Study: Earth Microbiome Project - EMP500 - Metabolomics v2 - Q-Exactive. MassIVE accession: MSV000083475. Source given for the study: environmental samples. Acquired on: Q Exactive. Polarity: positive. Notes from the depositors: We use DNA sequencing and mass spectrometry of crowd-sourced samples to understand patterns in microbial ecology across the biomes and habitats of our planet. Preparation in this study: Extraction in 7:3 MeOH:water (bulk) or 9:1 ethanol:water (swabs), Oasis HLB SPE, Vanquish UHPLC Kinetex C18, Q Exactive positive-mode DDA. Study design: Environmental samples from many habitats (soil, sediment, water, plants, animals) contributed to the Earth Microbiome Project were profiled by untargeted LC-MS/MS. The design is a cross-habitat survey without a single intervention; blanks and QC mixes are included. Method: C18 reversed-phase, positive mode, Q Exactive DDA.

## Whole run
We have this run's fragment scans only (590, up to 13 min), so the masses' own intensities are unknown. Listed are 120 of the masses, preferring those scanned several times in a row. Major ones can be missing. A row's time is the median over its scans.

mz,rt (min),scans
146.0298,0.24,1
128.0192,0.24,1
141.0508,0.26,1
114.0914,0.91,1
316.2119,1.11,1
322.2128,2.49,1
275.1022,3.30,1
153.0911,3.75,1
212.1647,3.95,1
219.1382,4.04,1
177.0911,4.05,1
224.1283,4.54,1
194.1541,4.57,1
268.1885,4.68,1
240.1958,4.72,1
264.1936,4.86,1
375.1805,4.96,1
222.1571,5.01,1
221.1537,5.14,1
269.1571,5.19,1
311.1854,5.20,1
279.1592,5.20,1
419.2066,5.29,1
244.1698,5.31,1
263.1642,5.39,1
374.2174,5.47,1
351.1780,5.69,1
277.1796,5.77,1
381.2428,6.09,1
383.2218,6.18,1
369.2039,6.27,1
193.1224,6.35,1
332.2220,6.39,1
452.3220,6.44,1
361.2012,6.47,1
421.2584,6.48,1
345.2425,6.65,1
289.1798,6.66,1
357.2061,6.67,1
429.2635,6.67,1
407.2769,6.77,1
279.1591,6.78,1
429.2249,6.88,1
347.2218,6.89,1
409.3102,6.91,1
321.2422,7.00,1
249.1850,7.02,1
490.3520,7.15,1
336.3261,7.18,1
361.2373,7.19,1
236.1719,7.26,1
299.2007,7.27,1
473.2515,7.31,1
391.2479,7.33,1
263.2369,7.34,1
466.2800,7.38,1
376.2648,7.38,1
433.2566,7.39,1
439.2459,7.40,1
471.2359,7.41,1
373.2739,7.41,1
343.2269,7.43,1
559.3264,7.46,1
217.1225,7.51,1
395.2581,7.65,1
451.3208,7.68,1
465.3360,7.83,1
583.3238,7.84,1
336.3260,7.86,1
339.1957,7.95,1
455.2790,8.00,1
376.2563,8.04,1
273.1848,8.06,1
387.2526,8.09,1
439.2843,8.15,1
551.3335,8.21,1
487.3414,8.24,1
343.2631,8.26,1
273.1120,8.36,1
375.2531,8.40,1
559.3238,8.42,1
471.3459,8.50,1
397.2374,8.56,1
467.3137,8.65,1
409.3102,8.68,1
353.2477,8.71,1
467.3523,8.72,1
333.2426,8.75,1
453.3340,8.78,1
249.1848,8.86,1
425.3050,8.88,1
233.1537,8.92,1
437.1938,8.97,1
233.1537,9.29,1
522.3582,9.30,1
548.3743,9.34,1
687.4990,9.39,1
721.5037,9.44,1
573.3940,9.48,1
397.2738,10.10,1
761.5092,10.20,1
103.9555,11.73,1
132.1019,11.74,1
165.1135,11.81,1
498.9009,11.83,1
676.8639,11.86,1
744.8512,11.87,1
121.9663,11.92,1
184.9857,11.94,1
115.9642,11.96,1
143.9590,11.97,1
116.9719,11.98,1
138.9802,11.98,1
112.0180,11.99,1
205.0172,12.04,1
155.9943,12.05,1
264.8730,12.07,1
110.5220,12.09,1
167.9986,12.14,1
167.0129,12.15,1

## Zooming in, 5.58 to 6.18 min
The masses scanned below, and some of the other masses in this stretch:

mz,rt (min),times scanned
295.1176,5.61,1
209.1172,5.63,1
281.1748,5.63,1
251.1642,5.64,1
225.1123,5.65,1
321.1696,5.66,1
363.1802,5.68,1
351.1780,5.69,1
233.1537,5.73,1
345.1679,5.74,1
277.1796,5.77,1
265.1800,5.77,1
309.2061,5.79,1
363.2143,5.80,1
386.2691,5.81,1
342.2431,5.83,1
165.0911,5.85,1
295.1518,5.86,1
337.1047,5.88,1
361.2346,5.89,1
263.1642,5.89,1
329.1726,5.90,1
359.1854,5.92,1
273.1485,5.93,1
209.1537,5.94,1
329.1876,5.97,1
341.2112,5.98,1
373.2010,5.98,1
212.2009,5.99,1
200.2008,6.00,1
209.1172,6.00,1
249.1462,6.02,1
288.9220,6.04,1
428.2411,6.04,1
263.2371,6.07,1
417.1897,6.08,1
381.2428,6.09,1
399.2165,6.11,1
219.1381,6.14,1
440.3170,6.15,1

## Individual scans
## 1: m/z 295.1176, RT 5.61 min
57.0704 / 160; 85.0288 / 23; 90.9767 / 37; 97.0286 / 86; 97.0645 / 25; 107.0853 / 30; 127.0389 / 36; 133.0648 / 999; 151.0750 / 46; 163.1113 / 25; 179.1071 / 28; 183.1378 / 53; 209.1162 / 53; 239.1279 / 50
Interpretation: Composition C15H19O6+; not identified further.
Peaks:
  57.0704 C4H9+
  97.0286 C5H5O2+ (loss of C10H14O4)
  133.0648 C9H9O+ (loss of C6H10O5)
  151.0750 C9H11O2+ (loss of C6H8O4)
  239.1279 C13H19O4+ (loss of C2O2)

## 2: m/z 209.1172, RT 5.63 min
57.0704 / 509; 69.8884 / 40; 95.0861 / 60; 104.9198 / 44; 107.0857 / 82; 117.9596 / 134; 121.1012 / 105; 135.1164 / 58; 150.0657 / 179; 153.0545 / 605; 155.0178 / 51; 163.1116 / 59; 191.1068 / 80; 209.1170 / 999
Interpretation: Composition C12H17O3+; not identified further.
Peaks:
  57.0704 C4H9+ (loss of C8H8O3)
  95.0861 C7H11+ (loss of C5H6O3)
  107.0857 C8H11+ (loss of C4H6O3)
  121.1012 C9H13+ (loss of C3H4O3)
  135.1164 C10H15+ (loss of C2H2O3)
  153.0545 C8H9O3+ (loss of C4H8)
  163.1116 C11H15O+ (loss of CH2O2)
  191.1068 C12H15O2+ (loss of H2O)
  209.1170 precursor

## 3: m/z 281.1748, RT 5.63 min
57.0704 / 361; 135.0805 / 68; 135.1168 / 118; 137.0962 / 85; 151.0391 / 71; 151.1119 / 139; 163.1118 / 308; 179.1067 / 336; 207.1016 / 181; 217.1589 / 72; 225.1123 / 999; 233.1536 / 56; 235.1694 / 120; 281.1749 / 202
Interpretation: Composition C16H25O4+; not identified further.
Peaks:
  57.0704 C4H9+
  135.0805 C9H11O+ (loss of C7H14O3)
  135.1168 C10H15+ (loss of C6H10O4)
  137.0962 C9H13O+ (loss of C7H12O3)
  151.0391 C8H7O3+ (loss of C8H18O)
  151.1119 C10H15O+ (loss of C6H10O3)
  163.1118 C11H15O+ (loss of C5H10O3)
  179.1067 C11H15O2+ (loss of C5H10O2)
  207.1016 C12H15O3+ (loss of C4H10O)
  217.1589 C15H21O+ (loss of CH2O2 + H2O)
  225.1123 C12H17O4+ (loss of C4H8)
  233.1536 C15H21O2+ (loss of CH4O2)
  235.1694 C15H23O2+ (loss of CH2O2)
  281.1749 precursor

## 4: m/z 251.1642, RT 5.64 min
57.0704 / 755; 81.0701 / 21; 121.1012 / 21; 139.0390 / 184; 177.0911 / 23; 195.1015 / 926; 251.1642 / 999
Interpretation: C15H23O3+; most likely C15H22O3 as [M+H]+. No structure assigned. Likely class: Benzene and substituted derivatives.
Peaks:
  57.0704 C4H9+ (loss of C11H14O3)
  139.0390 C7H7O3+ (loss of C8H16)
  195.1015 C11H15O3+ (loss of C4H8)
  251.1642 precursor

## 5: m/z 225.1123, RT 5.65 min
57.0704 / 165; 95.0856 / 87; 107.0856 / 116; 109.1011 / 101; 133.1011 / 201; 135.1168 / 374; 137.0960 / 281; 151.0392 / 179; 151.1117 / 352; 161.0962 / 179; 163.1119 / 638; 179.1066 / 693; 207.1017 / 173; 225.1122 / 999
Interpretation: Composition C12H17O4+; not identified further.
Peaks:
  57.0704 C4H9+ (loss of C8H8O4)
  95.0856 C7H11+ (loss of C5H6O4)
  107.0856 C8H11+ (loss of C4H6O4)
  109.1011 C8H13+ (loss of C4H4O4)
  133.1011 C10H13+ (loss of C2H4O4)
  135.1168 C10H15+ (loss of C2H2O4)
  137.0960 C9H13O+ (loss of C3H4O3)
  151.0392 C8H7O3+ (loss of C4H10O)
  151.1117 C10H15O+ (loss of C2H2O3)
  161.0962 C11H13O+ (loss of CH2O2 + H2O)
  163.1119 C11H15O+ (loss of CH2O3)
  179.1066 C11H15O2+ (loss of CH2O2)
  207.1017 C12H15O3+ (loss of H2O)
  225.1122 precursor

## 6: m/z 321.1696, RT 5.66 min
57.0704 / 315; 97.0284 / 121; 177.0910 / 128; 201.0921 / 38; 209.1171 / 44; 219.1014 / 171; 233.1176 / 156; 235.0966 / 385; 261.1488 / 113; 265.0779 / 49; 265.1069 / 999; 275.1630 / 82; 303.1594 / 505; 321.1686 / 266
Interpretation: C18H25O5+; most likely C18H24O5 as [M+H]+. No structure assigned.
Peaks:
  57.0704 C4H9+
  97.0284 C5H5O2+
  177.0910 C11H13O2+ (loss of C7H12O3)
  209.1171 C12H17O3+ (loss of C6H8O2)
  219.1014 C13H15O3+ (loss of C5H10O2)
  233.1176 C14H17O3+ (loss of C4H8O2)
  235.0966 C13H15O4+ (loss of C5H10O)
  261.1488 C16H21O3+ (loss of C2H4O2)
  265.1069 C14H17O5+ (loss of C4H8)
  303.1594 C18H23O4+ (loss of H2O)
  321.1686 precursor
Chance of each structure for C18H24O5 [M+H]+:
  CC(=O)C1=C(O)C(CC=C(C)C)=C(O)C(O)(CC=C(C)C)C1=O, p=0.07
  CC(=O)C1=C(O)C(O)(C(=O)CC=C(C)C)C(CC=C(C)C)C1=O, p=0.04
  none of these, p=0.89

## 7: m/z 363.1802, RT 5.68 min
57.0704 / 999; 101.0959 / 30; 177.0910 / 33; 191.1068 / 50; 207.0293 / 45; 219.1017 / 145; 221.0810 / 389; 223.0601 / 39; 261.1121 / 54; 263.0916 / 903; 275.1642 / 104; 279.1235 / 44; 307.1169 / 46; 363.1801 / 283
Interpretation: C20H27O6+; most likely C20H26O6 as [M+H]+. No structure assigned.
Peaks:
  57.0704 C4H9+
  191.1068 C12H15O2+ (loss of C8H12O4)
  207.0293 C10H7O5+ (loss of C10H20O)
  219.1017 C13H15O3+ (loss of C7H12O3)
  221.0810 C12H13O4+ (loss of C8H14O2)
  261.1121 C15H17O4+ (loss of C5H10O2)
  263.0916 C14H15O5+ (loss of C6H12O)
  275.1642 C17H23O3+ (loss of C3H4O3)
  279.1235 C15H19O5+ (loss of C5H8O)
  307.1169 C16H19O6+ (loss of C4H8)
  363.1801 precursor

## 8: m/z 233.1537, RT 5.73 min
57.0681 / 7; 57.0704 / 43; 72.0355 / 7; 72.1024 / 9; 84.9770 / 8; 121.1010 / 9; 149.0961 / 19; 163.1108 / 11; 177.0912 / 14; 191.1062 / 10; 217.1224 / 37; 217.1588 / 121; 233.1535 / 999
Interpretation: Composition C15H21O2+; not identified further.

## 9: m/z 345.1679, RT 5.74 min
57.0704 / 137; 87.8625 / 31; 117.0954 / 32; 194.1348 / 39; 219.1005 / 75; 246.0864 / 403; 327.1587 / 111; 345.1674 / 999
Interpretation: Ion formula probably C18H26NaO5+. Another ion of the same compound would help confirm this.
Peaks:
  57.0704 C4H9+
  246.0864 C12H15NaO4+•
  345.1674 precursor

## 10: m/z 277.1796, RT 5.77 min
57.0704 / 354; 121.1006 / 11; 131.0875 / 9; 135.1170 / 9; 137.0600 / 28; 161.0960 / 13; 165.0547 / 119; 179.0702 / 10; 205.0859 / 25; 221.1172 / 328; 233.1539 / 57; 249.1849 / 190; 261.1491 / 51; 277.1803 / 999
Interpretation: Composition C17H25O3+; not identified further.
Peaks:
  57.0704 C4H9+
  137.0600 C8H9O2+ (loss of C9H16O)
  165.0547 C9H9O3+ (loss of C8H16)
  205.0859 C12H13O3+ (loss of C5H12)
  221.1172 C13H17O3+ (loss of C4H8)
  233.1539 C15H21O2+ (loss of C2H4O)
  249.1849 C16H25O2+ (loss of CO)
  261.1491 C16H21O3+ (loss of CH4)
  277.1803 precursor

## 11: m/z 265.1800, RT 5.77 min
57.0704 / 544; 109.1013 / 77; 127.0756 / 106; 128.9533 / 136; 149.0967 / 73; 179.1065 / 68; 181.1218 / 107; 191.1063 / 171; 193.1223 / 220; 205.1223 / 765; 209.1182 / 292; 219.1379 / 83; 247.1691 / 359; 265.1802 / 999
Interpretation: Composition C16H25O3+; not identified further.
Peaks:
  57.0704 C4H9+
  109.1013 C8H13+ (loss of C8H12O3)
  127.0756 C7H11O2+ (loss of C9H14O)
  149.0967 C10H13O+ (loss of C6H12O2)
  179.1065 C11H15O2+ (loss of C5H10O)
  181.1218 C11H17O2+ (loss of C5H8O)
  191.1063 C12H15O2+ (loss of C4H10O)
  193.1223 C12H17O2+ (loss of C4H8O)
  205.1223 C13H17O2+ (loss of C3H8O)
  209.1182 C12H17O3+ (loss of C4H8)
  219.1379 C14H19O2+ (loss of C2H6O)
  247.1691 C16H23O2+ (loss of H2O)
  265.1802 precursor

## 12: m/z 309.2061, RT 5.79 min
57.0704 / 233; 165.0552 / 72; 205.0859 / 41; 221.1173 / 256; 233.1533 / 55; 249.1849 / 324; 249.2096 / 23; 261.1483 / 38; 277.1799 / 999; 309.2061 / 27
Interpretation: Composition C18H29O4+; not identified further.
Peaks:
  57.0704 C4H9+
  165.0552 C9H9O3+ (loss of C9H20O)
  221.1173 C13H17O3+ (loss of C5H12O)
  233.1533 C15H21O2+ (loss of C3H8O2)
  249.1849 C16H25O2+ (loss of C2H4O2)
  277.1799 C17H25O3+ (loss of CH4O)
  309.2061 precursor

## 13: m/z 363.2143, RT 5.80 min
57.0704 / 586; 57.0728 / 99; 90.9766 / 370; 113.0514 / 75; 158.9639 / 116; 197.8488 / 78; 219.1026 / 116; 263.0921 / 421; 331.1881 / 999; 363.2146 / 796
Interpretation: Ion formula probably C19H32NaO5+. This scan alone may not settle the call.
Peaks:
  57.0704 C4H9+
  331.1881 C18H28NaO4+ (loss of CH4O)
  363.2146 precursor

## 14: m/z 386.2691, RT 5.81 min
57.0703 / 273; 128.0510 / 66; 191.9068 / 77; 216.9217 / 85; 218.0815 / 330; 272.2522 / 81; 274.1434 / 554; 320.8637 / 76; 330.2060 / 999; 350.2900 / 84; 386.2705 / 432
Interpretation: C24H36NO3+; most likely C24H35NO3 as [M+H]+. No structure assigned.
Peaks:
  57.0703 C4H9+
  218.0815 C12H12NO3+ (loss of C12H24)
  274.1434 C16H20NO3+ (loss of C8H16)
  330.2060 C20H28NO3+ (loss of C4H8)
  386.2705 precursor

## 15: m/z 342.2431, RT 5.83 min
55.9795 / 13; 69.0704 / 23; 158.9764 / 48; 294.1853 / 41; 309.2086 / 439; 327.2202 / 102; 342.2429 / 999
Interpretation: Composition C22H32NO2+; not identified further. This scan alone may not settle the call.
Peaks:
  69.0704 C5H9+
  294.1853 C20H24NO+
  309.2086 C21H27NO+•
  327.2202 C21H29NO2+•
  342.2429 precursor

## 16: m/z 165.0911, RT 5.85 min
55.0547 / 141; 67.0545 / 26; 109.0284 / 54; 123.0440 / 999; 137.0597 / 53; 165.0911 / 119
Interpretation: Composition C10H13O2+; not identified further.
Peaks:
  55.0547 C4H7+ (loss of C6H6O2)
  109.0284 C6H5O2+ (loss of C4H8)
  123.0440 C7H7O2+ (loss of C3H6)
  137.0597 C8H9O2+ (loss of C2H4)
  165.0911 precursor

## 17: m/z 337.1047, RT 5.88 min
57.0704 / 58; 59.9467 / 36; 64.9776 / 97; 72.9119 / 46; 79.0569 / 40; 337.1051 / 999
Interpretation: Ion formula probably C18H18NaO5+. This scan alone may not settle the call.

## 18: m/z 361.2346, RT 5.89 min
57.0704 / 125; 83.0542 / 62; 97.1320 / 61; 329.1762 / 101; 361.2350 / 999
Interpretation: Composition C20H34NaO4+; not identified further. Another ion of the same compound would help confirm this.

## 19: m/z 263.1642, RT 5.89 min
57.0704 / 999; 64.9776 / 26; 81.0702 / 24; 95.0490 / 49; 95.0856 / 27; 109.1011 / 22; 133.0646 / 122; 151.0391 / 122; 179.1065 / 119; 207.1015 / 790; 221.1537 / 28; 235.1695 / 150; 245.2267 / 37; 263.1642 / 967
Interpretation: Composition C16H23O3+; not identified further. This scan alone may not settle the call.
Peaks:
  57.0704 C4H9+
  95.0490 C6H7O+ (loss of C10H16O2)
  133.0646 C9H9O+ (loss of C7H14O2)
  151.0391 C8H7O3+ (loss of C8H16)
  179.1065 C11H15O2+ (loss of C5H8O)
  207.1015 C12H15O3+ (loss of C4H8)
  235.1695 C15H23O2+ (loss of CO)
  263.1642 precursor
Chance of each structure for C16H22O3 [M+H]+:
  2-(3,5-ditert-butyl-4-hydroxyphenyl)-2-oxoacetaldehyde, CC(C)(C)c1cc(C(=O)C=O)cc(C(C)(C)C)c1O, p=0.16
  4,6-ditert-butyl-5-hydroxy-3H-1-benzofuran-2-one, CC(C)(C)c1cc2c(c(C(C)(C)C)c1O)CC(=O)O2, p=0.09
  CC(C)(C)CC(C)(C)c1cc(C=O)c(O)c(C=O)c1, p=0.04
  5,7-ditert-butyl-3-hydroxy-3H-1-benzofuran-2-one, CC(C)(C)c1cc2c(c(C(C)(C)C)c1)OC(=O)C2O, p=0.03
  none of these, p=0.68

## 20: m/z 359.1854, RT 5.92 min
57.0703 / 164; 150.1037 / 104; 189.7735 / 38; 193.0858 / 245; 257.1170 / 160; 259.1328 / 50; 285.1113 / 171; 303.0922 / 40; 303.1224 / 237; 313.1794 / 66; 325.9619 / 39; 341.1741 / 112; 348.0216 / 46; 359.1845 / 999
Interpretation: Composition C21H27O5+; not identified further.
Peaks:
  57.0703 C4H9+
  150.1037 C10H14O+•
  193.0858 C11H13O3+ (loss of C10H14O2)
  257.1170 C16H17O3+ (loss of C5H10O2)
  259.1328 C16H19O3+ (loss of C5H8O2)
  285.1113 C17H17O4+ (loss of C4H10O)
  303.1224 C17H19O5+ (loss of C4H8)
  313.1794 C20H25O3+ (loss of CH2O2)
  341.1741 C21H25O4+ (loss of H2O)
  359.1845 precursor

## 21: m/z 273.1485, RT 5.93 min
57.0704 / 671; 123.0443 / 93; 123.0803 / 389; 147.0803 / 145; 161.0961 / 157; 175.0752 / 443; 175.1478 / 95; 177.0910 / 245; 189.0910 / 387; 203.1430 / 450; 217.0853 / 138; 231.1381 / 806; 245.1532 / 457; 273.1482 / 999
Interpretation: Composition C17H21O3+; not identified further. May be an in-source fragment.
Peaks:
  57.0704 C4H9+
  123.0443 C7H7O2+ (loss of C10H14O)
  123.0803 C8H11O+ (loss of C9H10O2)
  147.0803 C10H11O+ (loss of C7H10O2)
  161.0961 C11H13O+ (loss of C6H8O2)
  175.0752 C11H11O2+ (loss of C6H10O)
  175.1478 C13H19+ (loss of C4H2O3)
  177.0910 C11H13O2+ (loss of C6H8O)
  189.0910 C12H13O2+ (loss of C5H8O)
  203.1430 C14H19O+ (loss of C3H2O2)
  217.0853 C13H13O3+ (loss of C4H8)
  231.1381 C15H19O2+ (loss of C2H2O)
  245.1532 C16H21O2+ (loss of CO)
  273.1482 precursor

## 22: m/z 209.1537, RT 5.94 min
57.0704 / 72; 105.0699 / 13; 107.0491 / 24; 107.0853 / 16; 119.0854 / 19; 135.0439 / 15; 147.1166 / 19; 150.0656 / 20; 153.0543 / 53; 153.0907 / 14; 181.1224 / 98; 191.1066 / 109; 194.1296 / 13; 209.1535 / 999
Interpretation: Ion formula probably C13H21O2+.
Peaks:
  57.0704 C4H9+ (loss of C9H12O2)
  105.0699 C8H9+ (loss of C5H12O2)
  107.0491 C7H7O+ (loss of C6H14O)
  107.0853 C8H11+ (loss of C5H10O2)
  119.0854 C9H11+ (loss of C4H10O2)
  147.1166 C11H15+ (loss of C2H6O2)
  153.0907 C9H13O2+ (loss of C4H8)
  181.1224 C11H17O2+ (loss of C2H4)
  194.1296 C12H18O2+•
  209.1535 precursor

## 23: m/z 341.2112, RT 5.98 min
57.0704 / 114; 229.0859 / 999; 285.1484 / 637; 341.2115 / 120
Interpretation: C22H29O3+; most likely C22H28O3 as [M+H]+. No structure assigned.
Peaks:
  57.0704 C4H9+
  229.0859 C14H13O3+ (loss of C8H16)
  285.1484 C18H21O3+ (loss of C4H8)
  341.2115 precursor
Chance of each structure for C22H28O3 [M+H]+:
  CC(C)(C)c1cc(C=Cc2cc(O)cc(O)c2)cc(C(C)(C)C)c1O, p=0.13
  COC1=CC(=Cc2cc(C(C)(C)C)c(O)c(C(C)(C)C)c2)C(=O)C=C1, p=0.09
  COC1=CC(=O)C(=Cc2cc(C(C)(C)C)c(O)c(C(C)(C)C)c2)C=C1, p=0.09
  COC1=CC(=Cc2cc(C(C)(C)C)c(O)c(C(C)(C)C)c2)C=CC1=O, p=0.05
  CC(=O)c1ccc(O)c(-c2cc(C(C)(C)C)c(O)c(C(C)(C)C)c2)c1, p=0.04
  none of these, p=0.60

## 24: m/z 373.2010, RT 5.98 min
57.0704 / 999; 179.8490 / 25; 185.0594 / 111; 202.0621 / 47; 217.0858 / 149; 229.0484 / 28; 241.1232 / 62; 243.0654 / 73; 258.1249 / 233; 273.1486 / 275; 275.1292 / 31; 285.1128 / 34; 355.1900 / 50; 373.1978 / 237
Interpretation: Composition C22H29O5+; not identified further. Likely class: Benzene and substituted derivatives.
Peaks:
  57.0704 C4H9+
  185.0594 C12H9O2+ (loss of C10H20O3)
  217.0858 C13H13O3+ (loss of C9H16O2)
  241.1232 C16H17O2+ (loss of C6H12O3)
  243.0654 C14H11O4+ (loss of C8H18O)
  258.1249 C16H18O3+•
  273.1486 C17H21O3+ (loss of C5H8O2)
  355.1900 C22H27O4+ (loss of H2O)
  373.1978 precursor

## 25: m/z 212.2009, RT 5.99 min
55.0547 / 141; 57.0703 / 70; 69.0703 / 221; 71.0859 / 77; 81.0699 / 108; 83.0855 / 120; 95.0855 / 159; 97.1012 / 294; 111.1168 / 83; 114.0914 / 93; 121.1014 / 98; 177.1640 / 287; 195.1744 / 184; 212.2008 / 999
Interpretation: Composition C13H26NO+; not identified further.
Peaks:
  55.0547 C4H7+ (loss of C9H19NO)
  57.0703 C4H9+ (loss of C9H17NO)
  69.0703 C5H9+ (loss of C8H17NO)
  71.0859 C5H11+ (loss of C8H15NO)
  81.0699 C6H9+ (loss of C7H17NO)
  83.0855 C6H11+ (loss of C7H15NO)
  95.0855 C7H11+ (loss of C6H15NO)
  97.1012 C7H13+ (loss of C6H13NO)
  111.1168 C8H15+ (loss of C5H11NO)
  114.0914 C6H12NO+ (loss of C7H14)
  177.1640 C13H21+ (loss of H2O + NH3)
  195.1744 C13H23O+ (loss of NH3)
  212.2008 precursor

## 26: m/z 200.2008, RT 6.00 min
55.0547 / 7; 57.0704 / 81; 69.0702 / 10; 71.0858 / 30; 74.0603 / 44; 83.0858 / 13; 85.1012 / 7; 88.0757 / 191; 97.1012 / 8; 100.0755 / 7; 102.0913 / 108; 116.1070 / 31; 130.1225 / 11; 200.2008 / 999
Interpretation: [M+H]+ of C12H25NO; probably Dodecanamide, CCCCCCCCCCCC(N)=O or a near isomer. Likely class: Fatty Acyls.
Peaks:
  57.0704 C4H9+ (loss of C8H17NO)
  69.0702 C5H9+ (loss of C7H17NO)
  71.0858 C5H11+ (loss of C7H15NO)
  74.0603 C3H8NO+ (loss of C9H18)
  83.0858 C6H11+ (loss of C6H15NO)
  88.0757 C4H10NO+ (loss of C8H16)
  97.1012 C7H13+ (loss of C5H13NO)
  102.0913 C5H12NO+ (loss of C7H14)
  116.1070 C6H14NO+ (loss of C6H12)
  130.1225 C7H16NO+ (loss of C5H10)
  200.2008 precursor

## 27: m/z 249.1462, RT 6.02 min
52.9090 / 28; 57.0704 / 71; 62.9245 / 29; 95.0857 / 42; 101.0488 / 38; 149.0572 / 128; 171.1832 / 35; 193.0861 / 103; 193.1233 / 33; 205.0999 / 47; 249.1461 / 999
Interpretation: Ion formula probably C13H22NaO3+. Another ion of the same compound would help confirm this.

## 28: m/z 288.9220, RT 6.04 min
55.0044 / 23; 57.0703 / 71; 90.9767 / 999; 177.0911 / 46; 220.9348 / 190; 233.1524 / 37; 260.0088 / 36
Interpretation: Likely inorganic or metal-containing ion.

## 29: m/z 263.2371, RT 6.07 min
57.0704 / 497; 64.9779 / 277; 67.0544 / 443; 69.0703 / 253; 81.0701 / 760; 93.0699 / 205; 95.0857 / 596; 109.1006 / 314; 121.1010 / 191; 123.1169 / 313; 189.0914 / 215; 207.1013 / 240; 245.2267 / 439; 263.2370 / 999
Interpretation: Composition C18H31O+; not identified further. Likely class: Fatty Acyls.
Peaks:
  57.0704 C4H9+
  67.0544 C5H7+ (loss of C13H24O)
  69.0703 C5H9+ (loss of C13H22O)
  81.0701 C6H9+ (loss of C12H22O)
  93.0699 C7H9+ (loss of C11H22O)
  95.0857 C7H11+ (loss of C11H20O)
  109.1006 C8H13+ (loss of C10H18O)
  121.1010 C9H13+ (loss of C9H18O)
  123.1169 C9H15+ (loss of C9H16O)
  245.2267 C18H29+ (loss of H2O)
  263.2370 precursor

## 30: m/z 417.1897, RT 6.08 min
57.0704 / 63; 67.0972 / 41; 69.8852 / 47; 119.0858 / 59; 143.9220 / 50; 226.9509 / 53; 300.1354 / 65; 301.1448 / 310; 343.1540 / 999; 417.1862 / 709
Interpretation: Small ions: 119.0858 C9H11+, 57.0704 C4H9+. Formula: undetermined. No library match.

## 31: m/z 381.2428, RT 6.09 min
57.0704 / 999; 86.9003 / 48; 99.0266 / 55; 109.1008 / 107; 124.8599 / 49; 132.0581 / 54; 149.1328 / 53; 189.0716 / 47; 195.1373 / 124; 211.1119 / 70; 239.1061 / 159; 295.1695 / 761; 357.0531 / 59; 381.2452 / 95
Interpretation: Ion formula probably C25H33O3+. Another ion of the same compound would help confirm this.
Peaks:
  57.0704 C4H9+
  109.1008 C8H13+
  149.1328 C11H17+
  195.1373 C12H19O2+ (loss of C13H14O)
  211.1119 C15H15O+ (loss of C10H18O2)
  239.1061 C16H15O2+ (loss of C9H18O)
  295.1695 C20H23O2+ (loss of C5H10O)
  381.2452 precursor

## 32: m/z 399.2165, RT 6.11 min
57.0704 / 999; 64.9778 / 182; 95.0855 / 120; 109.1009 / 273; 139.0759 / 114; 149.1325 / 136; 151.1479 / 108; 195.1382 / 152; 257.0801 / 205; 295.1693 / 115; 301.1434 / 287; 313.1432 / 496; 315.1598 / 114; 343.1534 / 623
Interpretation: Composition C24H31O5+; not identified further.
Peaks:
  57.0704 C4H9+
  95.0855 C7H11+
  109.1009 C8H13+
  139.0759 C8H11O2+
  149.1325 C11H17+
  151.1479 C11H19+
  195.1382 C12H19O2+
  257.0801 C15H13O4+ (loss of C9H18O)
  295.1693 C20H23O2+ (loss of C4H8O3)
  301.1434 C18H21O4+ (loss of C6H10O)
  313.1432 C19H21O4+ (loss of C5H10O)
  315.1598 C19H23O4+ (loss of C5H8O)
  343.1534 C20H23O5+ (loss of C4H8)

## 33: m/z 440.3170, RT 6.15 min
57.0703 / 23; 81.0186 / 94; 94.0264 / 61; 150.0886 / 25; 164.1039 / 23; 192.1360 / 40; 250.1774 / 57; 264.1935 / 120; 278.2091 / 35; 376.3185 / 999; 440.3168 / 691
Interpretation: Ion formula probably C28H42NO3+. This scan alone may not settle the call.

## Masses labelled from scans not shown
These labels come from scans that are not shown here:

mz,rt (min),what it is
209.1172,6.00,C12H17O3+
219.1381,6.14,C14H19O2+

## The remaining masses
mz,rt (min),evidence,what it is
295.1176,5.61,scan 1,C15H19O6+
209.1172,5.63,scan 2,C12H17O3+
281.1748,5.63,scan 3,C16H25O4+
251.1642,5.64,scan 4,probably C15H22O3 [M+H]+
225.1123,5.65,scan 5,C12H17O4+
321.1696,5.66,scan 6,probably C18H24O5 [M+H]+
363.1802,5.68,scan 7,probably C20H26O6 [M+H]+
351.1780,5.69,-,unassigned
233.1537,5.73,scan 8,probably C15H21O2+
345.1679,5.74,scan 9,tentatively C18H26NaO5+
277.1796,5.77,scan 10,C17H25O3+
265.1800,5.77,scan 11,C16H25O3+
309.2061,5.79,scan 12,C18H29O4+
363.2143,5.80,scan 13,tentatively C19H32NaO5+
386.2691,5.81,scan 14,probably C24H35NO3 [M+H]+
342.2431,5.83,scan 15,probably C22H32NO2+
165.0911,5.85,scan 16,C10H13O2+
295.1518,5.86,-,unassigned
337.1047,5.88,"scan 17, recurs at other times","tentatively C18H18NaO5+ (perhaps background, or a peak's tail)"
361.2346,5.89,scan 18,probably C20H34NaO4+
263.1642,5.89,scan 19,probably C16H23O3+
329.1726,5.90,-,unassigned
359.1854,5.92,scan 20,C21H27O5+
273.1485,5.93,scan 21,C17H21O3+
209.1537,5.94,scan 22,tentatively C13H21O2+
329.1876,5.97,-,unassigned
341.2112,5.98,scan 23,probably C22H28O3 [M+H]+
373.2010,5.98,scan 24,C22H29O5+
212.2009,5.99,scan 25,C13H26NO+
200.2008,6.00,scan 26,"likely Dodecanamide or an isomer, C12H25NO [M+H]+, usually a lab contaminant"
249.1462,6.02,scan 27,tentatively C13H22NaO3+
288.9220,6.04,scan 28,probably an inorganic or metal-containing ion
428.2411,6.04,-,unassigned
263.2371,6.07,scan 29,C18H31O+
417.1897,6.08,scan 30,unassigned
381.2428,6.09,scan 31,tentatively C25H33O3+
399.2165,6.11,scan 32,C24H31O5+
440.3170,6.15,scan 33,tentatively C28H42NO3+